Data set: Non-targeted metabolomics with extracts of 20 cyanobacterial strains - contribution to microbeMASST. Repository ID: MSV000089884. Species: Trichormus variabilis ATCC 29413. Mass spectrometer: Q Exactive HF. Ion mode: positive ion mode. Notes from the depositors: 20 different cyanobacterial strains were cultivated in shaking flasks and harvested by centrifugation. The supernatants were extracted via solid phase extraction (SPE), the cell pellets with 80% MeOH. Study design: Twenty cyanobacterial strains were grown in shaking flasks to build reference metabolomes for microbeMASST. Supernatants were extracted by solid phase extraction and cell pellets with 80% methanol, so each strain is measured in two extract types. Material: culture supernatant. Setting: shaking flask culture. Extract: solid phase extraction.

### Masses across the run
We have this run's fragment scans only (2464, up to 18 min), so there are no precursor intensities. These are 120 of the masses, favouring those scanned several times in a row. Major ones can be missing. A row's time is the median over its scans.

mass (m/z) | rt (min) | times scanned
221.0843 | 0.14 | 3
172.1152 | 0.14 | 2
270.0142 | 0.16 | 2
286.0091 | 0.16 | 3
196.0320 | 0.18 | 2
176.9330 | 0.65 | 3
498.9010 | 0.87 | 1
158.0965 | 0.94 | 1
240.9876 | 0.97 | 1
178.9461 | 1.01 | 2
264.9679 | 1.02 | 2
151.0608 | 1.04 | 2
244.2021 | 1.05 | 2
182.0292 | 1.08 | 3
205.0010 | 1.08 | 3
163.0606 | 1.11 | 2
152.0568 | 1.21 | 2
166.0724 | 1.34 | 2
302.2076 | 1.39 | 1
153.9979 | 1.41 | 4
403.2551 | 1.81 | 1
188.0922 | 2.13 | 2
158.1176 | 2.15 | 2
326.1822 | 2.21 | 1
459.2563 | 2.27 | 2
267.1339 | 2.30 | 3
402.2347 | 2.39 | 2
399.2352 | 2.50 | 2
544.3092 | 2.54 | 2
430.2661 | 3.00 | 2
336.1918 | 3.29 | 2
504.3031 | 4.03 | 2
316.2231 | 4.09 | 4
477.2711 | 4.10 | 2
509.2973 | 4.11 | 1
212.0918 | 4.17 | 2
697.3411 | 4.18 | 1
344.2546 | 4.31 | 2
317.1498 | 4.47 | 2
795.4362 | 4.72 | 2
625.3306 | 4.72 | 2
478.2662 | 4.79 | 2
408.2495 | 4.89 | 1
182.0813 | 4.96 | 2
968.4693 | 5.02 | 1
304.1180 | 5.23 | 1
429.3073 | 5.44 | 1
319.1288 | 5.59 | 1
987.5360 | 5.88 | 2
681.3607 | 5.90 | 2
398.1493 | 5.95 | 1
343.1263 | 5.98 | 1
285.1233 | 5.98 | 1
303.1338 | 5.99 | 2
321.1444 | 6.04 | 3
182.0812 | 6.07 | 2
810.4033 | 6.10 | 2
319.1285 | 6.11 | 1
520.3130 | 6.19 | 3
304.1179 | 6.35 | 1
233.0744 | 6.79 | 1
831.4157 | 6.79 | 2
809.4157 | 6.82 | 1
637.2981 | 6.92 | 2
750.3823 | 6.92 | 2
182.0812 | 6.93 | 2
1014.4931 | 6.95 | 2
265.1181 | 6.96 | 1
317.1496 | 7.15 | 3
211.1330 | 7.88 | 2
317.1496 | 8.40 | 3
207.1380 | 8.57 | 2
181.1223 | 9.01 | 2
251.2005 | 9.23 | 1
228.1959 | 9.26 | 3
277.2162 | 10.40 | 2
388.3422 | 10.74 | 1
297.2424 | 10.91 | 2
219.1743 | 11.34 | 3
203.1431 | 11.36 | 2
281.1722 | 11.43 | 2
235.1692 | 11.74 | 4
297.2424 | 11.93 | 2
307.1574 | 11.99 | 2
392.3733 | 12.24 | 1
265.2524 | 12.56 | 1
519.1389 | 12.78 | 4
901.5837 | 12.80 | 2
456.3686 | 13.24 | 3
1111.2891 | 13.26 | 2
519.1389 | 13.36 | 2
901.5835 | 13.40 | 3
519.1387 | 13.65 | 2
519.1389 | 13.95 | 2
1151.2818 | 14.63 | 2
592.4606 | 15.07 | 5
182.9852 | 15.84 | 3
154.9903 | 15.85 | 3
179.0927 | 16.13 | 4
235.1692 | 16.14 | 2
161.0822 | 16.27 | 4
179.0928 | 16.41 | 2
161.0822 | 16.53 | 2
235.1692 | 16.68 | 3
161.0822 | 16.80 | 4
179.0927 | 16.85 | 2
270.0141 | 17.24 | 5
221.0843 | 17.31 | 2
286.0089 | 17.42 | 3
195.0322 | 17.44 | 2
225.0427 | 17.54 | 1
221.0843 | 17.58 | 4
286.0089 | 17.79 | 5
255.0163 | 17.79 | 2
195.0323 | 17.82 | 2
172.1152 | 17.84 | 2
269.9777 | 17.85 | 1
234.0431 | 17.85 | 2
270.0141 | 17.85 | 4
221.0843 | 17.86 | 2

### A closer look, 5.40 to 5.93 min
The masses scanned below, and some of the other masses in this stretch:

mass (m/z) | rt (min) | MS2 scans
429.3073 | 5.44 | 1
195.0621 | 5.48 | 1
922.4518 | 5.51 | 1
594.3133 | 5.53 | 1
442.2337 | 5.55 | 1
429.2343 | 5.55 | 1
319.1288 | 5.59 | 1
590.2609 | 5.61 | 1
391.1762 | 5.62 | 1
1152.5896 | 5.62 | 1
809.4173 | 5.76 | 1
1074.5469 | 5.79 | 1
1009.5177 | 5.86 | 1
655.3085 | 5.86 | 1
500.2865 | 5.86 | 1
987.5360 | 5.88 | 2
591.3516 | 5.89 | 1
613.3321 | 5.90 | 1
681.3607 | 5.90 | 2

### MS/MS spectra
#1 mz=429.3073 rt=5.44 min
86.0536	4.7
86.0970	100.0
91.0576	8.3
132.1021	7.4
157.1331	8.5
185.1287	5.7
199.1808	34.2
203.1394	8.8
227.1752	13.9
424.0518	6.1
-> Ion C21H41N4O5+, likely [M+H]+ of C21H40N4O5; structure open. Confidence 0.98.
Peaks:
- m/z 227.1752 C12H23N2O2+
- m/z 203.1394 C9H19N2O3+
- m/z 199.1808 C11H23N2O+
- m/z 185.1287 C9H17N2O2+
- m/z 157.1331 C8H17N2O+
- m/z 132.1021 C6H14NO2+
- m/z 86.0970 C5H12N+

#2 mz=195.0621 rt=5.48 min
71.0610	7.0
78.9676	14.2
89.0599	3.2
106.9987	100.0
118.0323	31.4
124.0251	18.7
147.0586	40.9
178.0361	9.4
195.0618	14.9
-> Ion C6H15N2OS2+, likely [M+H]+ of C6H14N2OS2; structure open. Confidence 0.99.
Peaks:
- m/z 195.0618 precursor
- m/z 178.0361 C6H12NOS2+ loss of NH3
- m/z 147.0586 C5H11N2OS+ loss of CH4S
- m/z 124.0251 C3H10NS2+ loss of C3H5NO
- m/z 118.0323 C4H8NOS+ loss of C2H7NS
- m/z 106.9987 C3H7S2+ loss of C3H8N2O
- m/z 78.9676 CH3S2+ loss of C5H12N2O
- m/z 71.0610 C3H7N2+ loss of C3H8OS2

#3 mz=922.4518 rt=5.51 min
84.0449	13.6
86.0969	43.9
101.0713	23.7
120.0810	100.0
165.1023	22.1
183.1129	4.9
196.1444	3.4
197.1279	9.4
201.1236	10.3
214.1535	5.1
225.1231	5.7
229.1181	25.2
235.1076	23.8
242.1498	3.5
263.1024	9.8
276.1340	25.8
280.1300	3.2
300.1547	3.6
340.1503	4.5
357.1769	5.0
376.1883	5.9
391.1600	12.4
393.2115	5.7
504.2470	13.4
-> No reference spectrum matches. Formula: undetermined. Fragments with one fitting formula: 165.1023 C9H13N2O+, 120.0810 C8H10N+, 101.0713 C4H9N2O+, 86.0969 C5H12N+, 84.0449 C4H6NO+.

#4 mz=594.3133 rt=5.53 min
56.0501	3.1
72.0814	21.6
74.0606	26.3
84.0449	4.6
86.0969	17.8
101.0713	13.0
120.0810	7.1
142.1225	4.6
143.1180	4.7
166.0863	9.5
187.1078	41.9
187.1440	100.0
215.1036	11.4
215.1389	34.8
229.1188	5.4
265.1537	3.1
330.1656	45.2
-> Ion C28H44N5O9+, likely [M+H]+ of C28H43N5O9; structure open. Confidence 0.99.
Peaks:
- m/z 229.1188 C10H17N2O4+
- m/z 215.1389 C10H19N2O3+
- m/z 215.1036 C9H15N2O4+
- m/z 187.1440 C9H19N2O2+
- m/z 187.1078 C8H15N2O3+
- m/z 166.0863 C9H12NO2+
- m/z 143.1180 C7H15N2O+
- m/z 142.1225 C8H16NO+
- m/z 120.0810 C8H10N+
- m/z 101.0713 C4H9N2O+
- m/z 86.0969 C5H12N+
- m/z 84.0449 C4H6NO+
- m/z 74.0606 C3H8NO+
- m/z 72.0814 C4H10N+
Ranked candidates for C28H43N5O9 [M+H]+:
- CC(C)CC(NC(=O)C(N)C(C)O)C(=O)NC(CC(=O)O)C(=O)NC(C(=O)NC(Cc1ccccc1)C(=O)O)C(C)C (in silico) 20%
- CCC(C)C(NC(=O)C(N)C(C)O)C(=O)NC(CC(=O)O)C(=O)NC(C(=O)NC(Cc1ccccc1)C(=O)O)C(C)C 14%
- none of these 66%

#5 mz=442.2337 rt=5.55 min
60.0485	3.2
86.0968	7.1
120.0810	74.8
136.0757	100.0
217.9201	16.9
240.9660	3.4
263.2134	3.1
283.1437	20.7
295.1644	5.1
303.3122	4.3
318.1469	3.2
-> Ion C24H32N3O5+, likely [M+H]+ of C24H31N3O5; structure open. Confidence 0.97. Class: Carboxylic acids and derivatives.
Peaks:
- m/z 136.0757 C8H10NO+
- m/z 120.0810 C8H10N+
- m/z 86.0968 C5H12N+
Ranked candidates for C24H31N3O5 [M+H]+:
- Tyr-Phe-Leu, CC(C)CC(NC(=O)C(Cc1ccccc1)NC(=O)C(N)Cc1ccc(O)cc1)C(=O)O 9%
- Phe-Tyr-Leu, CC(C)CC(NC(=O)C(Cc1ccc(O)cc1)NC(=O)C(N)Cc1ccccc1)C(=O)O 8%
- Phe-Tyr-Ile, CCC(C)C(NC(=O)C(Cc1ccc(O)cc1)NC(=O)C(N)Cc1ccccc1)C(=O)O 6%
- Tyr-Phe-Ile, CCC(C)C(NC(=O)C(Cc1ccccc1)NC(=O)C(N)Cc1ccc(O)cc1)C(=O)O 4%
- none of these 73%

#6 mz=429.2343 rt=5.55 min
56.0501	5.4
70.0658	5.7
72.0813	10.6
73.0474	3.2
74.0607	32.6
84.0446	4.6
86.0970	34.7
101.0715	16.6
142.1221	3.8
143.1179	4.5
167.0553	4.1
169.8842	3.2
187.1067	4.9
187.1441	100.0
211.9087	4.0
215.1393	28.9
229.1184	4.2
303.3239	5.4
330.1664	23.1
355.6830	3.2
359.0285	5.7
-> Best ion formula, uncertain: C19H33N4O7+. Confidence 0.71.
Peaks:
- m/z 330.1664 C14H24N3O6+ loss of C5H9NO
- m/z 229.1184 C10H17N2O4+
- m/z 215.1393 C10H19N2O3+
- m/z 187.1441 C9H19N2O2+
- m/z 167.0553 C5H11O6+
- m/z 143.1179 C7H15N2O+
- m/z 101.0715 C4H9N2O+
- m/z 86.0970 C5H12N+
- m/z 84.0446 C4H6NO+
- m/z 74.0607 C3H8NO+
- m/z 72.0813 C4H10N+
- m/z 70.0658 C4H8N+
- m/z 56.0501 C3H6N+

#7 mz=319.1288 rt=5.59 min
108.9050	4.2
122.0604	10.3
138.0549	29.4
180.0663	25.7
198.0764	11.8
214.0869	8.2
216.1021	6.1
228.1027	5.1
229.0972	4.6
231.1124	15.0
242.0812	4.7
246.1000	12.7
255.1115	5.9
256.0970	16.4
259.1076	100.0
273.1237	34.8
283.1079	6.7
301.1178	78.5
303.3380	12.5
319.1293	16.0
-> Ion C16H19N2O5+, likely [M+H]+ of C16H18N2O5; structure open. Confidence 0.88.
Peaks:
- m/z 319.1293 precursor
- m/z 283.1079 C16H15N2O3+ loss of 2 H2O
- m/z 273.1237 C15H17N2O3+ loss of CH2O2
- m/z 259.1076 C14H15N2O3+ loss of C2H4O2
- m/z 256.0970 C15H14NO3+ loss of CH5NO2
- m/z 246.1000 C13H14N2O3+•
- m/z 242.0812 C14H12NO3+ loss of C2H7NO2
- m/z 231.1124 C13H15N2O2+ loss of C3H4O3
- m/z 229.0972 C13H13N2O2+ loss of C3H6O3
- m/z 228.1027 C14H14NO2+ loss of C2H5NO3
- m/z 216.1021 C13H14NO2+ loss of C3H5NO3
- m/z 214.0869 C13H12NO2+ loss of C3H7NO3
- m/z 198.0764 C9H12NO4+ loss of C7H7NO
- m/z 180.0663 C9H10NO3+ loss of C7H9NO2
- m/z 138.0549 C7H8NO2+ loss of C9H11NO3
- m/z 122.0604 C7H8NO+ loss of C9H11NO4

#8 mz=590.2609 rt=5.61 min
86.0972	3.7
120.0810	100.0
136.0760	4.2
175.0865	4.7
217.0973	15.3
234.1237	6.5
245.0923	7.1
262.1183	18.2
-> The ion is C31H36N5O7+. Confidence 0.99. Class: Polypeptides.
Peaks:
- m/z 245.0923 C13H13N2O3+
- m/z 234.1237 C12H16N3O2+
- m/z 217.0973 C12H13N2O2+
- m/z 175.0865 C10H11N2O+
- m/z 136.0760 C8H10NO+
- m/z 120.0810 C8H10N+

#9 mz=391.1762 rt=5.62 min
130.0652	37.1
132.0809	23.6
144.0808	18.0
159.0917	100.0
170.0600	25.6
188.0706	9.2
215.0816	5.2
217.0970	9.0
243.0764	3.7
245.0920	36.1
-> Level 2: H-trp-trp-oh | C22H22N4O3 | [M+H]+ | NC(Cc1c[nH]c2ccccc12)C(=O)NC(Cc1c[nH]c2ccccc12)C(=O)O.
Peaks:
- m/z 245.0920 C13H13N2O3+ loss of C9H10N2
- m/z 243.0764 C13H11N2O3+ loss of C9H12N2
- m/z 217.0970 C12H13N2O2+ loss of C10H10N2O
- m/z 215.0816 C12H11N2O2+ loss of C10H12N2O
- m/z 188.0706 C11H10NO2+
- m/z 170.0600 C11H8NO+
- m/z 159.0917 C10H11N2+ tryptophan immonium
- m/z 144.0808 C10H10N+
- m/z 132.0809 C9H10N+
- m/z 130.0652 C9H8N+ indolylmethyl (quinolinium)

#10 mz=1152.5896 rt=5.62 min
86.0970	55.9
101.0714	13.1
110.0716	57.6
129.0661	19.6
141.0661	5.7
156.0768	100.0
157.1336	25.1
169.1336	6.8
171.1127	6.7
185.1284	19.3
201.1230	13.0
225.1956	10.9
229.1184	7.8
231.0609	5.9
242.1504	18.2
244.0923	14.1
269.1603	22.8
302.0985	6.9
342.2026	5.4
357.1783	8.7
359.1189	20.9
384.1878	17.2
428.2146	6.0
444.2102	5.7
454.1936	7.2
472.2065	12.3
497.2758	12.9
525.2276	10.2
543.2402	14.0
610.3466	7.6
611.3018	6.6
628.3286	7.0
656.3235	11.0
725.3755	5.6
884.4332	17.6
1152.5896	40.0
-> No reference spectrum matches. Formula: undetermined. Fragments with one fitting formula: 171.1127 C8H15N2O2+, 169.1336 C9H17N2O+, 157.1336 C8H17N2O+, 156.0768 C6H10N3O2+, 141.0661 C6H9N2O2+, 129.0661 C5H9N2O2+, 110.0716 C5H8N3+, 101.0714 C4H9N2O+, 86.0970 C5H12N+.

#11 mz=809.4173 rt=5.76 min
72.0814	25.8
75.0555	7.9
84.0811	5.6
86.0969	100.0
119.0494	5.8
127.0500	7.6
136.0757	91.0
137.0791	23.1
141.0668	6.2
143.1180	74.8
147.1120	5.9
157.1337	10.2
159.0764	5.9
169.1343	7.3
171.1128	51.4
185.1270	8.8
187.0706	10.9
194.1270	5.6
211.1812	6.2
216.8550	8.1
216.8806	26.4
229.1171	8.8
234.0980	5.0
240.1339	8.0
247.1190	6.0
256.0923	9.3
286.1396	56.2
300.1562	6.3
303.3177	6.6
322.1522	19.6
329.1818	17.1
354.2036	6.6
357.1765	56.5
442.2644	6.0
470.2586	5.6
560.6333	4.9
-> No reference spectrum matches. Formula: undetermined. Fragments with one fitting formula: 171.1128 C8H15N2O2+, 169.1343 C9H17N2O+, 159.0764 C6H11N2O3+, 157.1337 C8H17N2O+, 143.1180 C7H15N2O+, 136.0757 C8H10NO+, 127.0500 C5H7N2O2+, 86.0969 C5H12N+, 84.0811 C5H10N+, 75.0555 C2H7N2O+, 72.0814 C4H10N+.

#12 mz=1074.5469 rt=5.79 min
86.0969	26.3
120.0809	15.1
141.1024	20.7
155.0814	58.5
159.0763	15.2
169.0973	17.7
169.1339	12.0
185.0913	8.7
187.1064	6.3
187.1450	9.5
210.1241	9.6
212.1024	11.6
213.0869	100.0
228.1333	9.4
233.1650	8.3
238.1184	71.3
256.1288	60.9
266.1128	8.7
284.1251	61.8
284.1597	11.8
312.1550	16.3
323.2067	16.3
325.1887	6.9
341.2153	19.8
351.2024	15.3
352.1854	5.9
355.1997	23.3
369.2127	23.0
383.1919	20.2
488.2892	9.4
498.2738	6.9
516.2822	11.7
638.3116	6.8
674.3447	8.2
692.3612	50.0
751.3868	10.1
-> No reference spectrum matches. Formula: undetermined. Fragments with one fitting formula: 169.1339 C9H17N2O+, 169.0973 C8H13N2O2+, 159.0763 C6H11N2O3+, 155.0814 C7H11N2O2+, 141.1024 C7H13N2O+, 120.0809 C8H10N+, 86.0969 C5H12N+.

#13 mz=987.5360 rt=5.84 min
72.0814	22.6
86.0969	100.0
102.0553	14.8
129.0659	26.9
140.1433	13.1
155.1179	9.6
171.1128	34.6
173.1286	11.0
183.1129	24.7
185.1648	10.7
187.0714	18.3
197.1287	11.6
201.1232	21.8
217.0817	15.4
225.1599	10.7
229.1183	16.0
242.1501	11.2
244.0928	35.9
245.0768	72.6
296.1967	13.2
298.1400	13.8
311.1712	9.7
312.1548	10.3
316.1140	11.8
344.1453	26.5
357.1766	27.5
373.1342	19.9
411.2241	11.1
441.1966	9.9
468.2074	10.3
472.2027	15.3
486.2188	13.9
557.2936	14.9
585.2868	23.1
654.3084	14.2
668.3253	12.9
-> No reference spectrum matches. Formula: undetermined. Fragments with one fitting formula: 173.1286 C8H17N2O2+, 171.1128 C8H15N2O2+, 155.1179 C8H15N2O+, 140.1433 C9H18N+, 129.0659 C5H9N2O2+, 102.0553 C4H8NO2+, 86.0969 C5H12N+, 72.0814 C4H10N+.

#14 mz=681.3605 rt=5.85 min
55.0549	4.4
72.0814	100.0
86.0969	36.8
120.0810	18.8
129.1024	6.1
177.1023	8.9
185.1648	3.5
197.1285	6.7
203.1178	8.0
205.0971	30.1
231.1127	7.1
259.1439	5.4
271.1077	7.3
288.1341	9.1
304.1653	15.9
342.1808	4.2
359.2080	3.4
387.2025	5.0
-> Ion C35H49N6O8+, likely [M+H]+ of C35H48N6O8; structure open. Confidence 0.82. Class: Carboxylic acids and derivatives.
Peaks:
- m/z 304.1653 C14H20N6O2+•
- m/z 288.1341 C15H18N3O3+
- m/z 271.1077 C15H15N2O3+
- m/z 259.1439 C15H19N2O2+
- m/z 231.1127 C13H15N2O2+
- m/z 205.0971 C11H13N2O2+
- m/z 203.1178 C12H15N2O+
- m/z 197.1285 C10H17N2O2+
- m/z 177.1023 C10H13N2O+
- m/z 129.1024 C6H13N2O+
- m/z 120.0810 C8H10N+
- m/z 86.0969 C5H12N+
- m/z 72.0814 C4H10N+
- m/z 55.0549 C4H7+

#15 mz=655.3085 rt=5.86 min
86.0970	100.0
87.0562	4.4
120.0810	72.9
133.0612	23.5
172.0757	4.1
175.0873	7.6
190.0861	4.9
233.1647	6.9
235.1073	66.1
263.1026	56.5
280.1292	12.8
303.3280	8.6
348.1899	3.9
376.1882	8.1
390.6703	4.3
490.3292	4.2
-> Ion C32H43N6O9+, likely [M+H]+ of C32H42N6O9; structure open. Confidence 0.75.
Peaks:
- m/z 376.1882 C19H26N3O5+
- m/z 280.1292 C13H18N3O4+
- m/z 263.1026 C13H15N2O4+
- m/z 233.1647 C14H21N2O+
- m/z 190.0861 C11H12NO2+
- m/z 175.0873 C10H11N2O+
- m/z 172.0757 C11H10NO+
- m/z 133.0612 C4H9N2O3+
- m/z 120.0810 C8H10N+
- m/z 87.0562 C3H7N2O+
- m/z 86.0970 C5H12N+
Ranked candidates for C32H42N6O9 [M+H]+:
- CC(C)CC(NC(=O)C(Cc1ccccc1)NC(=O)C(N)CC(=O)O)C(=O)NC(Cc1ccccc1)C(=O)NC(CC(N)=O)C(=O)O (in silico) 5%
- CC(C)CC(NC(=O)C(Cc1ccccc1)NC(=O)C(N)CC(=O)O)C(=O)NC(CC(N)=O)C(=O)NC(Cc1ccccc1)C(=O)O (in silico) 5%
- none of these 90%

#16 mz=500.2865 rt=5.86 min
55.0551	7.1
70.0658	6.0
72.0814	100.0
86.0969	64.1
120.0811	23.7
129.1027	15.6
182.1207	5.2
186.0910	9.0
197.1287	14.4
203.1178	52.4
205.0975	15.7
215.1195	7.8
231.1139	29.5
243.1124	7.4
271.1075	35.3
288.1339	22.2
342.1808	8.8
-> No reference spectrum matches. Formula: undetermined. Fragments with one fitting formula: 129.1027 C6H13N2O+, 120.0811 C8H10N+, 86.0969 C5H12N+, 72.0814 C4H10N+, 70.0658 C4H8N+.

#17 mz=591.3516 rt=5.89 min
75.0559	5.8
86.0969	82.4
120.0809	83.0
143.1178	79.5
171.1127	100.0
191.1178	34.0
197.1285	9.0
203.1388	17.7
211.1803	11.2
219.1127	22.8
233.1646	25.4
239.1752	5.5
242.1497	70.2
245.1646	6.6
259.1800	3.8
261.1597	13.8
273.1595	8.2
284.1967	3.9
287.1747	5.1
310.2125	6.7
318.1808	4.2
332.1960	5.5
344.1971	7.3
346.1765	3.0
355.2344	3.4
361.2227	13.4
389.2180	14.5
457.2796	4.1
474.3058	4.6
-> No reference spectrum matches. Formula: undetermined. Fragments with one fitting formula: 143.1178 C7H15N2O+, 120.0809 C8H10N+, 86.0969 C5H12N+, 75.0559 C2H7N2O+.

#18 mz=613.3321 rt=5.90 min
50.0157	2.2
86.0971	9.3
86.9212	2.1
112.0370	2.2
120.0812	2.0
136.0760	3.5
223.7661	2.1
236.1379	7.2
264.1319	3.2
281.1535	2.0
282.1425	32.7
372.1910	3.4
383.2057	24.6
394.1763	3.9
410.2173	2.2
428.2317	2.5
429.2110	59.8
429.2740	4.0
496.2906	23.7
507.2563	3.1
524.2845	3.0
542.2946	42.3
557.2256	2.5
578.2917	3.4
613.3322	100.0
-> Best ion formula, uncertain: C29H46N6NaO7+. Confidence 0.55.
Peaks:
- m/z 613.3322 precursor
- m/z 524.2845 C26H39N5NaO5+ loss of C3H7NO2
- m/z 496.2906 C25H39N5NaO4+ loss of C4H7NO3
- m/z 372.1910 C18H27N3NaO4+
- m/z 264.1319 C11H19N3NaO3+
- m/z 236.1379 C10H19N3NaO2+
- m/z 136.0760 C8H10NO+
- m/z 86.0971 C5H12N+

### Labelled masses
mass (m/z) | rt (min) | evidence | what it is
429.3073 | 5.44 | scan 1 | probably C21H40N4O5 [M+H]+
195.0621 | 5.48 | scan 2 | probably C6H14N2OS2 [M+H]+
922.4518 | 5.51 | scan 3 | unknown
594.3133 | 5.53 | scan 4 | probably C28H43N5O9 [M+H]+
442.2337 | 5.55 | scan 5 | probably C24H31N3O5 [M+H]+
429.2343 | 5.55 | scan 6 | tentatively C19H33N4O7+
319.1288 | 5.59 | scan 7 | probably C16H18N2O5 [M+H]+
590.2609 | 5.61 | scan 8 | C31H36N5O7+
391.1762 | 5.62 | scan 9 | putatively H-trp-trp-oh, C22H22N4O3 [M+H]+
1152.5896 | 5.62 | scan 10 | unknown
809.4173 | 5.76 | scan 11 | unknown
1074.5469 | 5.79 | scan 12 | unknown
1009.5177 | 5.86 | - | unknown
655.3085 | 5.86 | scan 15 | probably C32H42N6O9 [M+H]+
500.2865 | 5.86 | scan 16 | unknown
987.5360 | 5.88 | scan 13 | unknown
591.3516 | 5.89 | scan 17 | unknown
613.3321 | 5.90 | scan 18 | tentatively C29H46N6NaO7+
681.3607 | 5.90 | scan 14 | probably C35H48N6O8 [M+H]+